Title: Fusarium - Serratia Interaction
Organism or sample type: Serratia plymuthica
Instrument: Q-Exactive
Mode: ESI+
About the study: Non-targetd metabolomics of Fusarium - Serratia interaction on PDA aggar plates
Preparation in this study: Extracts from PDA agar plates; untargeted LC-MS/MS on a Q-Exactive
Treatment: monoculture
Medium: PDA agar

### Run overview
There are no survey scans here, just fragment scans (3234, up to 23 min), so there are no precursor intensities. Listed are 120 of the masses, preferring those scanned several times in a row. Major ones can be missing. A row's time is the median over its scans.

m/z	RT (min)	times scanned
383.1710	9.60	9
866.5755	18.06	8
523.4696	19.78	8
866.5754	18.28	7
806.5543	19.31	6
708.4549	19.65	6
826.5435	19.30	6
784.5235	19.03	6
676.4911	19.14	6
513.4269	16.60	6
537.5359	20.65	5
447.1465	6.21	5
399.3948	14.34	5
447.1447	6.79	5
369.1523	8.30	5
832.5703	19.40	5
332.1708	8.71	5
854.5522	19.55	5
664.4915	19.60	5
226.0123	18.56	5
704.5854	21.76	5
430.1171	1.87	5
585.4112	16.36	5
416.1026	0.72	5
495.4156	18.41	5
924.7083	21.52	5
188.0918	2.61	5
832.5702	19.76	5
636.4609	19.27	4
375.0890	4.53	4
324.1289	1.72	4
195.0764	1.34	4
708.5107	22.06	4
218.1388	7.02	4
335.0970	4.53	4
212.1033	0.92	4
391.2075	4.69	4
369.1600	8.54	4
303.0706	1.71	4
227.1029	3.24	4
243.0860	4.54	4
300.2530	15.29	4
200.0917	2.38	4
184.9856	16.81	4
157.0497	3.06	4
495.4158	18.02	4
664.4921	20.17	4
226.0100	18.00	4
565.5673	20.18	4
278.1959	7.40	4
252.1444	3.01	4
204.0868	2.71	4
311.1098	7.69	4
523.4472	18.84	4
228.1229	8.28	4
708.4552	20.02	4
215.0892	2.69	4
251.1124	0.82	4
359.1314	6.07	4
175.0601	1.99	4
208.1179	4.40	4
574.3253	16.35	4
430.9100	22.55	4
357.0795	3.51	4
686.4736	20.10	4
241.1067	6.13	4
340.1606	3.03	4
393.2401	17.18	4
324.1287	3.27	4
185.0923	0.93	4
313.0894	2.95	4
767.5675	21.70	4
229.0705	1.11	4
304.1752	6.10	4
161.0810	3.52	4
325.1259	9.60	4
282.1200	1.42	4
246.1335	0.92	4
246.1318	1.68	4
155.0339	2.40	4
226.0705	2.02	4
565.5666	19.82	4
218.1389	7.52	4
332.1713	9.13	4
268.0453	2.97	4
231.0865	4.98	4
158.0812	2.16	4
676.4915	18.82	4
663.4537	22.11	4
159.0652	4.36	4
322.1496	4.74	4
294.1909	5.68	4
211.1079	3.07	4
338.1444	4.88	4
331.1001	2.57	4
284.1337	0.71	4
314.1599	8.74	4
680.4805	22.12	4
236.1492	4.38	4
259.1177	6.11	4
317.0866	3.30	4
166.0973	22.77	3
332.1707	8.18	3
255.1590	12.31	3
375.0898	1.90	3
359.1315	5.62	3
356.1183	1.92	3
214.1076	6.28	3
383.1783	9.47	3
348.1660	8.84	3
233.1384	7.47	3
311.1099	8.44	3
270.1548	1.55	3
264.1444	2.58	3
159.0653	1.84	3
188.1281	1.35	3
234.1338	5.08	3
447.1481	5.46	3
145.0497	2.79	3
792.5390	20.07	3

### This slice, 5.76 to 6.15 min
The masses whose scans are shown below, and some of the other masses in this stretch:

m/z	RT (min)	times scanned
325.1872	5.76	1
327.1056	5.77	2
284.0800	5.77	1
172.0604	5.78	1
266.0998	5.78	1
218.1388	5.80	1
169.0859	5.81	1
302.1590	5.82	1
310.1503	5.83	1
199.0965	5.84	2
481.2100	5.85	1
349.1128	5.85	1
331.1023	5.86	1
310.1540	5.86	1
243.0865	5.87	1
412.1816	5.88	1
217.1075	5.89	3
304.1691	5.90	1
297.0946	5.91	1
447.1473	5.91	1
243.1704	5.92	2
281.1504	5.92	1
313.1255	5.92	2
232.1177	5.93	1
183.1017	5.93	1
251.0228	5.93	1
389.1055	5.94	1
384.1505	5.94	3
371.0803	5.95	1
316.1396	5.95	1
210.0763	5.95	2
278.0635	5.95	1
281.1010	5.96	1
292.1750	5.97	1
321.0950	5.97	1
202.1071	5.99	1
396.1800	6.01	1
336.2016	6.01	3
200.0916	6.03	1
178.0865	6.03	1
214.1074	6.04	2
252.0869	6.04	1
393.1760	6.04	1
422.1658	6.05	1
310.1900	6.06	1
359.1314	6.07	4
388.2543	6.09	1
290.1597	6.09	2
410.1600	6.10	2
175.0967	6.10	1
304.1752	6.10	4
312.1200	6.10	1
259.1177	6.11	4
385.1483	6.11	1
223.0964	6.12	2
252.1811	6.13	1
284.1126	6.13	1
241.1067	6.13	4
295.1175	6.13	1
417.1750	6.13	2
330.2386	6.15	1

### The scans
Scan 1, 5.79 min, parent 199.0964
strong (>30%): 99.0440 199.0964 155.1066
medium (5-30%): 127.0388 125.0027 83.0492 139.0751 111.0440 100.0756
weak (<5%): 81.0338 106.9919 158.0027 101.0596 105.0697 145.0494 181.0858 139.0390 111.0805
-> The ion is C10H15O4+.
Peak formulas, by exact mass: m/z 81.0338 C5H5O+ (C5H10O3 lost); m/z 83.0492 C5H7O+ (C5H8O3 lost); m/z 99.0440 C5H7O2+ (C5H8O2 lost); m/z 101.0596 C5H9O2+ (C5H6O2 lost); m/z 105.0697 C8H9+ (C2H6O4 lost); m/z 111.0440 C6H7O2+ (C4H8O2 lost); m/z 127.0388 C6H7O3+ (C4H8O lost); m/z 139.0390 C7H7O3+ (C3H8O lost); m/z 139.0751 C8H11O2+ (C2H4O2 lost); m/z 145.0494 C6H9O4+ (C4H6 lost); m/z 155.1066 C9H15O2+ (CO2 lost); m/z 181.0858 C10H13O3+ (H2O lost); m/z 199.0964 C10H15O4+ precursor

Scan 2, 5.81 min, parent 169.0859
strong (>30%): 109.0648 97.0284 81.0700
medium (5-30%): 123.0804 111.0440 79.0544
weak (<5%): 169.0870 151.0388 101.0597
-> C9H13O3+; most likely C9H12O3 as [M+H]+. No structure assigned.
Peak formulas, by exact mass: m/z 79.0544 C6H7+ (C3H6O3 lost); m/z 81.0700 C6H9+ (C3H4O3 lost); m/z 97.0284 C5H5O2+ (C4H8O lost); m/z 109.0648 C7H9O+ (C2H4O2 lost); m/z 111.0440 C6H7O2+ (C3H6O lost); m/z 123.0804 C8H11O+ (CH2O2 lost); m/z 169.0870 C9H13O3+ precursor
Possible structures for C9H12O3 [M+H]+ (probability): 3-methyl-2-(3-oxobutyl)-2H-furan-5-one, CC(=O)CCC1OC(=O)C=C1C 0.27; 3,5-dimethyl-5-(2-oxopropyl)furan-2-one, CC(=O)CC1(C)C=C(C)C(=O)O1 0.14; CC(=O)CCC1=C(C)COC1=O (in silico) 0.05; other 0.54

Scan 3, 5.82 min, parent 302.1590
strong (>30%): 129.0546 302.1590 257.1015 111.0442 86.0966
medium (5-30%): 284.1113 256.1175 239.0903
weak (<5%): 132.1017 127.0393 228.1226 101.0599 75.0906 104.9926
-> Neutral losses: C2H7N to 257.1015, C2H6O to 256.1175. Low-mass fragments fit 111.0442 C6H7O2+, 86.0966 C5H12N+. Commonly read as 86.0966 (leucine or isoleucine immonium), though other structures fit.

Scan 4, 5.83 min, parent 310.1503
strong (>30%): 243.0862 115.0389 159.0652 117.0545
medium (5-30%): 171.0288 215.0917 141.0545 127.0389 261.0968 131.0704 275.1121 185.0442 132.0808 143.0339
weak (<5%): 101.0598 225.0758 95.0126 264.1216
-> Ion formula probably C12H24NO8+. Another ion of the same compound would help confirm this.
Peak formulas, by exact mass: m/z 101.0598 C5H9O2+; m/z 115.0389 C5H7O3+ (C7H17NO5 lost); m/z 117.0545 C5H9O3+ (C7H15NO5 lost); m/z 127.0389 C6H7O3+; m/z 131.0704 C6H11O3+ (C6H13NO5 lost); m/z 132.0808 C9H10N+; m/z 141.0545 C7H9O3+; m/z 143.0339 C6H7O4+; m/z 159.0652 C7H11O4+ (C5H13NO4 lost); m/z 215.0917 C10H15O5+; m/z 225.0758 C11H13O5+; m/z 243.0862 C11H15O6+; m/z 261.0968 C11H17O7+; m/z 275.1121 C12H19O7+ (H2O + NH3 lost)

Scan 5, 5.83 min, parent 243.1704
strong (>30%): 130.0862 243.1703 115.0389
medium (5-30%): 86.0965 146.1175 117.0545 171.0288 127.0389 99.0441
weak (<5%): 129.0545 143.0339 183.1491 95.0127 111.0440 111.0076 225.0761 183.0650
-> C12H23N2O3+; most likely C12H22N2O3 as [M+H]+. No structure assigned.
Peak formulas, by exact mass: m/z 86.0965 C5H12N+ (C7H11NO3 lost); m/z 99.0441 C5H7O2+ (C7H16N2O lost); m/z 115.0389 C5H7O3+ (C7H16N2 lost); m/z 117.0545 C5H9O3+ (C7H14N2 lost); m/z 127.0389 C6H7O3+ (C6H16N2 lost); m/z 129.0545 C6H9O3+ (C6H14N2 lost); m/z 130.0862 C6H12NO2+ (C6H11NO lost); m/z 146.1175 C7H16NO2+ (C5H7NO lost); m/z 183.1491 C10H19N2O+ (C2H4O2 lost); m/z 243.1703 C12H23N2O3+ precursor

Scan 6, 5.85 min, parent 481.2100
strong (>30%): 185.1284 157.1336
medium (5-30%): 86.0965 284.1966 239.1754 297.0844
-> Low-mass fragments fit 157.1336 C8H17N2O+, 86.0965 C5H12N+. Commonly read as 86.0965 (leucine or isoleucine immonium), though other structures fit.

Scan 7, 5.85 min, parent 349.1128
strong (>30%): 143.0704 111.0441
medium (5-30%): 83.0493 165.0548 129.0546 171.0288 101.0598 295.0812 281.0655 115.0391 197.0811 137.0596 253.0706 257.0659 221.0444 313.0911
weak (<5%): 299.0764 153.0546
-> The ion is C14H21O10+.
Peak formulas, by exact mass: m/z 83.0493 C5H7O+; m/z 101.0598 C5H9O2+; m/z 111.0441 C6H7O2+; m/z 115.0391 C5H7O3+; m/z 129.0546 C6H9O3+; m/z 137.0596 C8H9O2+; m/z 143.0704 C7H11O3+; m/z 153.0546 C8H9O3+ (C6H12O7 lost); m/z 165.0548 C9H9O3+ (C5H12O7 lost); m/z 171.0288 C7H7O5+ (C7H14O5 lost); m/z 197.0811 C10H13O4+ (C4H8O6 lost); m/z 221.0444 C11H9O5+; m/z 253.0706 C12H13O6+; m/z 257.0659 C11H13O7+ (C3H8O3 lost); m/z 281.0655 C13H13O7+; m/z 295.0812 C14H15O7+ (3 H2O lost); m/z 299.0764 C13H15O8+; m/z 313.0911 C14H17O8+ (2 H2O lost)

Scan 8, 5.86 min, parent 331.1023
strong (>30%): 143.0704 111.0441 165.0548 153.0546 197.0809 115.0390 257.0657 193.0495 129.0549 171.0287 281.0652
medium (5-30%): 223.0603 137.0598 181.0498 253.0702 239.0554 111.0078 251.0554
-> The ion is C14H19O9+.
Peak formulas, by exact mass: m/z 111.0078 C5H3O3+; m/z 111.0441 C6H7O2+; m/z 115.0390 C5H7O3+; m/z 129.0549 C6H9O3+; m/z 137.0598 C8H9O2+ (C6H10O7 lost); m/z 143.0704 C7H11O3+ (C7H8O6 lost); m/z 153.0546 C8H9O3+ (C6H10O6 lost); m/z 165.0548 C9H9O3+ (C5H10O6 lost); m/z 171.0287 C7H7O5+ (C7H12O4 lost); m/z 181.0498 C9H9O4+ (C5H10O5 lost); m/z 193.0495 C10H9O4+ (C4H10O5 lost); m/z 197.0809 C10H13O4+ (C4H6O5 lost); m/z 223.0603 C11H11O5+ (C3H8O4 lost); m/z 239.0554 C11H11O6+ (C3H8O3 lost); m/z 251.0554 C12H11O6+; m/z 253.0702 C12H13O6+ (C2H6O3 lost); m/z 257.0657 C11H13O7+ (C3H6O2 lost); m/z 281.0652 C13H13O7+

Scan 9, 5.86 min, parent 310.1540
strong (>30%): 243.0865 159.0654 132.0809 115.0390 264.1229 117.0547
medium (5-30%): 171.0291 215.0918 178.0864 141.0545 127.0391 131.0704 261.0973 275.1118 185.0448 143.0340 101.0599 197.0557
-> Low-mass fragments fit 132.0809 C9H10N+, 131.0704 C6H11O3+, 117.0547 C5H9O3+, 115.0390 C5H7O3+, 101.0599 C5H9O2+.

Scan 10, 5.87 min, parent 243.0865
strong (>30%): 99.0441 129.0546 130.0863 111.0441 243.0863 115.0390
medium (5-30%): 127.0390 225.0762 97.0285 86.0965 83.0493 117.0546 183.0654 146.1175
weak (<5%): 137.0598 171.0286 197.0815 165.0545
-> Neutral losses: H2O to 225.0762, C5H8O4 to 111.0441, C6H10O4 to 97.0285. Low-mass fragments fit 117.0546 C5H9O3+, 115.0390 C5H7O3+, 111.0441 C6H7O2+, 97.0285 C5H5O2+, 83.0493 C5H7O+.

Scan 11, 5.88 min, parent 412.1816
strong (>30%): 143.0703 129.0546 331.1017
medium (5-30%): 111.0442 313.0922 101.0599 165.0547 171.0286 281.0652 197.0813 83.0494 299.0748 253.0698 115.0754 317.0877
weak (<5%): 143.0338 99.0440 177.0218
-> C16H30NO11+; most likely C16H26O11 as [M+NH4]+. No structure assigned.
Peak formulas, by exact mass: m/z 83.0494 C5H7O+; m/z 99.0440 C5H7O2+; m/z 101.0599 C5H9O2+; m/z 111.0442 C6H7O2+; m/z 115.0754 C6H11O2+; m/z 129.0546 C6H9O3+; m/z 143.0338 C6H7O4+; m/z 143.0703 C7H11O3+; m/z 165.0547 C9H9O3+; m/z 171.0286 C7H7O5+; m/z 197.0813 C10H13O4+; m/z 281.0652 C13H13O7+; m/z 299.0748 C13H15O8+; m/z 313.0922 C14H17O8+; m/z 317.0877 C13H17O9+; m/z 331.1017 C14H19O9+

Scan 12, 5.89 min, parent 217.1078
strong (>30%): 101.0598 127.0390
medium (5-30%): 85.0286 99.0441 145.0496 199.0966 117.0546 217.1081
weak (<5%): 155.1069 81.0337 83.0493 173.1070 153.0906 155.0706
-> Ion formula probably C10H17O5+.
Peak formulas, by exact mass: m/z 81.0337 C5H5O+ (C5H12O4 lost); m/z 85.0286 C4H5O2+ (C6H12O3 lost); m/z 99.0441 C5H7O2+ (C5H10O3 lost); m/z 101.0598 C5H9O2+ (C5H8O3 lost); m/z 117.0546 C5H9O3+ (C5H8O2 lost); m/z 127.0390 C6H7O3+ (C4H10O2 lost); m/z 145.0496 C6H9O4+ (C4H8O lost); m/z 155.1069 C9H15O2+ (CH2O3 lost); m/z 199.0966 C10H15O4+ (H2O lost); m/z 217.1081 C10H17O5+ precursor

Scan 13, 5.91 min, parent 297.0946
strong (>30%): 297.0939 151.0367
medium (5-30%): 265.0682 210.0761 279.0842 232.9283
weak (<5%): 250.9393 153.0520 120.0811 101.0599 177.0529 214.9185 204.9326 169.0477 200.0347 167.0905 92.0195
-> Ion formula probably C12H18NaO7+.
Peak formulas, by exact mass: m/z 101.0599 C5H9O2+ (C7H9NaO5 lost); m/z 151.0367 C6H8NaO3+ (C6H10O4 lost); m/z 153.0520 C6H10NaO3+ (C6H8O4 lost); m/z 177.0529 C8H10NaO3+ (C4H8O4 lost); m/z 265.0682 C11H14NaO6+ (CH4O lost); m/z 279.0842 C12H16NaO6+ (H2O lost); m/z 297.0939 C12H18NaO7+ precursor

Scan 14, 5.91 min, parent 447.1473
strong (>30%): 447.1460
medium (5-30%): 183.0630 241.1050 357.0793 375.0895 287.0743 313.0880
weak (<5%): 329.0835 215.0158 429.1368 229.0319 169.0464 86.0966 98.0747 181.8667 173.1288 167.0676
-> Ranked ion formulas (unconfirmed): C17H28NaO12+, score 0.64. Top candidate: [M+Na]+ of C17H28O12. Under C17H28NaO12+: fragment formulas: 429.1368 C17H26NaO11+, 375.0895 C13H20NaO11+, 357.0793 C13H18NaO10+, 329.0835 C12H18NaO9+, 313.0880 C12H18NaO8+, 287.0743 C10H16NaO8+, 241.1050 C10H18NaO5+, 229.0319 C7H10NaO7+, 215.0158 C6H8NaO7+, 183.0630 C7H12NaO4+, 169.0464 C6H10NaO4+.

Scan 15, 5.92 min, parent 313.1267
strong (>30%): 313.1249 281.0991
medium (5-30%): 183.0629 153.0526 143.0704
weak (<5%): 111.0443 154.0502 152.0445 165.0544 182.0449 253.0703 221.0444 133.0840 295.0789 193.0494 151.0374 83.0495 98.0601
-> Ranked ion formulas (unconfirmed): C13H22NaO7+, score 0.09. Low-mass fragments fit 154.0502 C7H8NO3+, 143.0704 C7H11O3+, 111.0443 C6H7O2+.

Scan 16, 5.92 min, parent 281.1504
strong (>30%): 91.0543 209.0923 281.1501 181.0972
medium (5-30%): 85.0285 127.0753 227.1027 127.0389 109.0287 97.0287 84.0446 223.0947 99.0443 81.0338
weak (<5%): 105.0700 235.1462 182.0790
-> Ion formula probably C14H21N2O4+.
Peak formulas, by exact mass: m/z 81.0338 C5H5O+; m/z 84.0446 C4H6NO+ (C10H15NO3 lost); m/z 85.0285 C4H5O2+ (C10H16N2O2 lost); m/z 91.0543 C7H7+ (C7H14N2O4 lost); m/z 97.0287 C5H5O2+ (C9H16N2O2 lost); m/z 99.0443 C5H7O2+ (C9H14N2O2 lost); m/z 109.0287 C6H5O2+ (C8H16N2O2 lost); m/z 127.0389 C6H7O3+ (C8H14N2O lost); m/z 127.0753 C7H11O2+ (C7H10N2O2 lost); m/z 181.0972 C9H13N2O2+ (C5H8O2 lost); m/z 209.0923 C10H13N2O3+ (C4H8O lost); m/z 227.1027 C10H15N2O4+ (C4H6 lost); m/z 281.1501 C14H21N2O4+ precursor

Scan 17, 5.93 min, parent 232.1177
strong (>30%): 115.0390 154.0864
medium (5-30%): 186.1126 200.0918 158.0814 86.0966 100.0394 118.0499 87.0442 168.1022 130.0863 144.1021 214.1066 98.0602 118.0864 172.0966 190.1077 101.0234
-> C10H18NO5+; most likely C10H17NO5 as [M+H]+. No structure assigned.
Peak formulas, by exact mass: m/z 86.0966 C5H12N+ (C5H6O5 lost); m/z 87.0442 C4H7O2+ (C6H11NO3 lost); m/z 98.0602 C5H8NO+ (C5H10O4 lost); m/z 100.0394 C4H6NO2+ (C6H12O3 lost); m/z 101.0234 C4H5O3+ (C6H13NO2 lost); m/z 115.0390 C5H7O3+ (C5H11NO2 lost); m/z 118.0499 C4H8NO3+ (C6H10O2 lost); m/z 118.0864 C5H12NO2+ (C5H6O3 lost); m/z 130.0863 C6H12NO2+ (C4H6O3 lost); m/z 144.1021 C7H14NO2+ (C3H4O3 lost); m/z 154.0864 C8H12NO2+ (C2H6O3 lost); m/z 158.0814 C7H12NO3+ (C3H6O2 lost); m/z 168.1022 C9H14NO2+ (CH2O2 + H2O lost); m/z 172.0966 C8H14NO3+ (C2H4O2 lost); m/z 186.1126 C9H16NO3+ (CH2O2 lost); m/z 190.1077 C8H16NO4+ (C2H2O lost); m/z 200.0918 C9H14NO4+ (CH4O lost); m/z 214.1066 C10H16NO4+ (H2O lost)
Possible structures for C10H17NO5 [M+H]+ (probability): 2-[(4-methoxy-4-oxobutanoyl)amino]-3-methylbutanoic acid, COC(=O)CCC(=O)NC(C(=O)O)C(C)C 0.19; CC(C)C(NC(=O)CCCC(=O)O)C(=O)O 0.06; other 0.75

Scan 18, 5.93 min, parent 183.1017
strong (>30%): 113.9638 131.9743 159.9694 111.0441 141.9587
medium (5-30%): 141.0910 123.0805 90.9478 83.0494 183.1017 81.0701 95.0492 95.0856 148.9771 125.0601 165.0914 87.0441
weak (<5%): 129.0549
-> Ion formula probably C10H15O3+. Much of the strong signal is not assigned to this ion.

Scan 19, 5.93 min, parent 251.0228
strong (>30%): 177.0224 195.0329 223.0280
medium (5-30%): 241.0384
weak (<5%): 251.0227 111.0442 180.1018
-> Probably not a sample metabolite as such: calcium adduct ion, CaC10H11O5+.

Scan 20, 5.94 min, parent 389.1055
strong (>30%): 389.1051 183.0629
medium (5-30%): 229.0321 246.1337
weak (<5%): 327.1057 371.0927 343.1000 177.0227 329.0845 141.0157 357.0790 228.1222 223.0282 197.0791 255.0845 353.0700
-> C14H22NaO11+; most likely C14H22O11 as [M+Na]+. No structure assigned.
Peak formulas, by exact mass: m/z 183.0629 C7H12NaO4+; m/z 229.0321 C7H10NaO7+ (C7H12O4 lost); m/z 327.1057 C13H20NaO8+ (CH2O3 lost); m/z 343.1000 C13H20NaO9+ (CH2O2 lost); m/z 389.1051 C14H22NaO11+ precursor

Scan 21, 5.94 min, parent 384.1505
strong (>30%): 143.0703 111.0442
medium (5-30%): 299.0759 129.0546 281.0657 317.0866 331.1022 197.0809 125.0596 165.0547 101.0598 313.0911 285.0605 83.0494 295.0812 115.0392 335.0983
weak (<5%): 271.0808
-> C14H26NO11+; most likely C14H22O11 as [M+NH4]+. No structure assigned.
Peak formulas, by exact mass: m/z 83.0494 C5H7O+; m/z 101.0598 C5H9O2+; m/z 111.0442 C6H7O2+; m/z 115.0392 C5H7O3+; m/z 125.0596 C7H9O2+; m/z 129.0546 C6H9O3+; m/z 143.0703 C7H11O3+; m/z 165.0547 C9H9O3+; m/z 197.0809 C10H13O4+; m/z 271.0808 C12H15O7+; m/z 281.0657 C13H13O7+; m/z 285.0605 C12H13O8+; m/z 295.0812 C14H15O7+; m/z 299.0759 C13H15O8+; m/z 313.0911 C14H17O8+; m/z 317.0866 C13H17O9+; m/z 331.1022 C14H19O9+ (2 H2O + NH3 lost); m/z 335.0983 C13H19O10+

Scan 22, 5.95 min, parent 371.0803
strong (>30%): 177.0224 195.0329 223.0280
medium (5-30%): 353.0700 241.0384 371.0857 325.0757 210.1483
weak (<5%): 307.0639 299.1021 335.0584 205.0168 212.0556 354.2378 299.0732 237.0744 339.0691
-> Ranked ion formulas (unconfirmed): C17H15N4O4S+, score 0.36. Neutral losses: H2O to 353.0700.

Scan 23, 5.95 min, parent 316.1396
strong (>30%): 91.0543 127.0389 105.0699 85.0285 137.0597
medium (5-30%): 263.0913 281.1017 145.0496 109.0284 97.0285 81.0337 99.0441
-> The ion is C14H22NO7+.
Peak formulas, by exact mass: m/z 81.0337 C5H5O+; m/z 85.0285 C4H5O2+; m/z 91.0543 C7H7+; m/z 97.0285 C5H5O2+; m/z 99.0441 C5H7O2+; m/z 105.0699 C8H9+; m/z 109.0284 C6H5O2+; m/z 127.0389 C6H7O3+ (C8H15NO4 lost); m/z 137.0597 C8H9O2+ (C6H13NO5 lost); m/z 145.0496 C6H9O4+ (C8H13NO3 lost); m/z 263.0913 C14H15O5+ (2 H2O + NH3 lost); m/z 281.1017 C14H17O6+ (H2O + NH3 lost)

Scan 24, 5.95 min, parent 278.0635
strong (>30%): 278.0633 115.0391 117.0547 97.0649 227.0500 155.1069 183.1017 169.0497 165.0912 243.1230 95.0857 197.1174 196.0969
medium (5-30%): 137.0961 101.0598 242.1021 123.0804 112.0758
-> The ion is C11H13NNaO6+. Another ion of the same compound would help confirm this.
Peak formulas, by exact mass: m/z 95.0857 C7H11+ (C4H2NNaO6 lost); m/z 97.0649 C6H9O+ (C5H4NNaO5 lost); m/z 101.0598 C5H9O2+ (C6H4NNaO4 lost); m/z 112.0758 C6H10NO+ (C5H3NaO5 lost); m/z 115.0391 C5H7O3+ (C6H6NNaO3 lost); m/z 117.0547 C5H9O3+ (C6H4NNaO3 lost); m/z 123.0804 C8H11O+ (C3H2NNaO5 lost); m/z 137.0961 C9H13O+ (C2NNaO5 lost); m/z 165.0912 C10H13O2+ (CNNaO4 lost); m/z 169.0497 C8H9O4+ (C3H4NNaO2 lost); m/z 278.0633 C11H13NNaO6+ precursor

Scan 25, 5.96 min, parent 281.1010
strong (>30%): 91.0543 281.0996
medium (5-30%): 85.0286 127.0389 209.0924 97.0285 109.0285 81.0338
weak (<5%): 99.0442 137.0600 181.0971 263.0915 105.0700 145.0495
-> Ion formula probably C12H18NaO6+. Another ion of the same compound would help confirm this.
Peak formulas, by exact mass: m/z 81.0338 C5H5O+; m/z 85.0286 C4H5O2+ (C8H13NaO4 lost); m/z 91.0543 C7H7+ (C5H11NaO6 lost); m/z 97.0285 C5H5O2+ (C7H13NaO4 lost); m/z 99.0442 C5H7O2+ (C7H11NaO4 lost); m/z 109.0285 C6H5O2+ (C6H13NaO4 lost); m/z 127.0389 C6H7O3+ (C6H11NaO3 lost); m/z 281.0996 C12H18NaO6+ precursor

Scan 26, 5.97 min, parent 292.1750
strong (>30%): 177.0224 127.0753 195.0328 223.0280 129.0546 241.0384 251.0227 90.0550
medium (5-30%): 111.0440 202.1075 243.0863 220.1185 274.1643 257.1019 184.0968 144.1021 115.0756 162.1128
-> Neutral losses: H2O to 274.1643. Low-mass fragments fit 162.1128 C7H16NO3+, 144.1021 C7H14NO2+, 115.0756 C6H11O2+, 90.0550 C3H8NO2+.

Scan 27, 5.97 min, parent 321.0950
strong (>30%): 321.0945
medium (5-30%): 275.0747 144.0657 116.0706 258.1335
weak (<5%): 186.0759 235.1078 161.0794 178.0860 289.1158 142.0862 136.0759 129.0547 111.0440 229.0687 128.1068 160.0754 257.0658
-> The ion is C14H18NaO7+. Another ion of the same compound would help confirm this.

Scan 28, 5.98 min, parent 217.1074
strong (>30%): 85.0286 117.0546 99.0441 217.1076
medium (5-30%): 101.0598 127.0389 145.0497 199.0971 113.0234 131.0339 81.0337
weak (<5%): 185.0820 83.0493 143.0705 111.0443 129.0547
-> Ion formula probably C10H17O5+.
Peak formulas, by exact mass: m/z 81.0337 C5H5O+ (C5H12O4 lost); m/z 85.0286 C4H5O2+ (C6H12O3 lost); m/z 99.0441 C5H7O2+ (C5H10O3 lost); m/z 101.0598 C5H9O2+ (C5H8O3 lost); m/z 113.0234 C5H5O3+ (C5H12O2 lost); m/z 117.0546 C5H9O3+ (C5H8O2 lost); m/z 127.0389 C6H7O3+ (C4H10O2 lost); m/z 131.0339 C5H7O4+ (C5H10O lost); m/z 145.0497 C6H9O4+ (C4H8O lost); m/z 199.0971 C10H15O4+ (H2O lost); m/z 217.1076 C10H17O5+ precursor

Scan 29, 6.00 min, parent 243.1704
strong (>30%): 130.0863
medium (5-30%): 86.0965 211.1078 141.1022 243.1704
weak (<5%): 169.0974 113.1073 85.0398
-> The ion is C12H23N2O3+. Class: Carboxylic acids and derivatives.
Peak formulas, by exact mass: m/z 86.0965 C5H12N+ (C7H11NO3 lost); m/z 130.0863 C6H12NO2+ (C6H11NO lost); m/z 141.1022 C7H13N2O+ (C5H10O2 lost); m/z 243.1704 C12H23N2O3+ precursor

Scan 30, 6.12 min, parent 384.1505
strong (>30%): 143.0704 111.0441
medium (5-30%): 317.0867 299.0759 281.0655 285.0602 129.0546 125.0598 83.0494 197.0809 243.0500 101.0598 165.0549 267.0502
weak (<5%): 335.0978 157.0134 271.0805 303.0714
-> C14H26NO11+; most likely C14H22O11 as [M+NH4]+. No structure assigned.
Peak formulas, by exact mass: m/z 83.0494 C5H7O+; m/z 101.0598 C5H9O2+; m/z 111.0441 C6H7O2+; m/z 125.0598 C7H9O2+; m/z 129.0546 C6H9O3+; m/z 143.0704 C7H11O3+; m/z 157.0134 C6H5O5+; m/z 165.0549 C9H9O3+; m/z 197.0809 C10H13O4+; m/z 267.0502 C12H11O7+; m/z 281.0655 C13H13O7+; m/z 285.0602 C12H13O8+; m/z 299.0759 C13H15O8+; m/z 317.0867 C13H17O9+; m/z 335.0978 C13H19O10+

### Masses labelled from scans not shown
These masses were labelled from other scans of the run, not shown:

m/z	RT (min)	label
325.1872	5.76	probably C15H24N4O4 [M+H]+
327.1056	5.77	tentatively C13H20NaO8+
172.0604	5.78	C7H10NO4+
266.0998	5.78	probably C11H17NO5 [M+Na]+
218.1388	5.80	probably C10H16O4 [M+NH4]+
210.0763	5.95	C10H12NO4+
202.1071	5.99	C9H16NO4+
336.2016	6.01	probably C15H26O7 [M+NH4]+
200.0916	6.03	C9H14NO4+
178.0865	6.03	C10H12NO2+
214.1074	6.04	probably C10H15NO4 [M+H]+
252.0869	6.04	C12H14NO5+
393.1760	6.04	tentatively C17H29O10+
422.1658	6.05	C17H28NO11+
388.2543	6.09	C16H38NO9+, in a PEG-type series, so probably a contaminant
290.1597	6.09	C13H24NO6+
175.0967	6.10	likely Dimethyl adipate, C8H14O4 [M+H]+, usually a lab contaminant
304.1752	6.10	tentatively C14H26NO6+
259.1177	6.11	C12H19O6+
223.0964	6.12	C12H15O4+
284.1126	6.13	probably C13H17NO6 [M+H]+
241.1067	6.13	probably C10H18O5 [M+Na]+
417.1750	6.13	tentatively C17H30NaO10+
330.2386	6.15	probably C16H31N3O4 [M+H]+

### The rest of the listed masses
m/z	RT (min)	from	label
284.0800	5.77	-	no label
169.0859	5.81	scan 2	probably C9H12O3 [M+H]+
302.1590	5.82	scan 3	no label
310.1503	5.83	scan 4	tentatively C12H24NO8+
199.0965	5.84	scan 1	C10H15O4+
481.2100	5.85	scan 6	no label
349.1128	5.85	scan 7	C14H21O10+
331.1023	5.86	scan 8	C14H19O9+
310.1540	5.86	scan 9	no label
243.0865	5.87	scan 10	no label
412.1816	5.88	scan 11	probably C16H26O11 [M+NH4]+
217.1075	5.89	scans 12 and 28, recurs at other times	tentatively C10H17O5+ (perhaps background, or a peak's tail)
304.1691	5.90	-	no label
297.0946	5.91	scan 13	tentatively C12H18NaO7+
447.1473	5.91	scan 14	no label
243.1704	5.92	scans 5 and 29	probably C12H22N2O3 [M+H]+
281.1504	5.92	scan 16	tentatively C14H21N2O4+
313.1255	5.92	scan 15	no label
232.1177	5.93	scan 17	probably C10H17NO5 [M+H]+
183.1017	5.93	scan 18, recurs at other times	tentatively C10H15O3+ (the spectrum may be mixed) (perhaps background, or a peak's tail)
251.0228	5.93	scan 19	probably a calcium adduct ion
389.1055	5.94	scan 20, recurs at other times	probably C14H22O11 [M+Na]+ (perhaps background, or a peak's tail)
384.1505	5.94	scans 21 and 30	probably C14H22O11 [M+NH4]+
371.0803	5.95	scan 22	no label
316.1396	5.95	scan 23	C14H22NO7+
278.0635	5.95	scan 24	probably C11H13NNaO6+
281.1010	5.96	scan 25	tentatively C12H18NaO6+
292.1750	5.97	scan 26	no label
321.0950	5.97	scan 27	probably C14H18NaO7+
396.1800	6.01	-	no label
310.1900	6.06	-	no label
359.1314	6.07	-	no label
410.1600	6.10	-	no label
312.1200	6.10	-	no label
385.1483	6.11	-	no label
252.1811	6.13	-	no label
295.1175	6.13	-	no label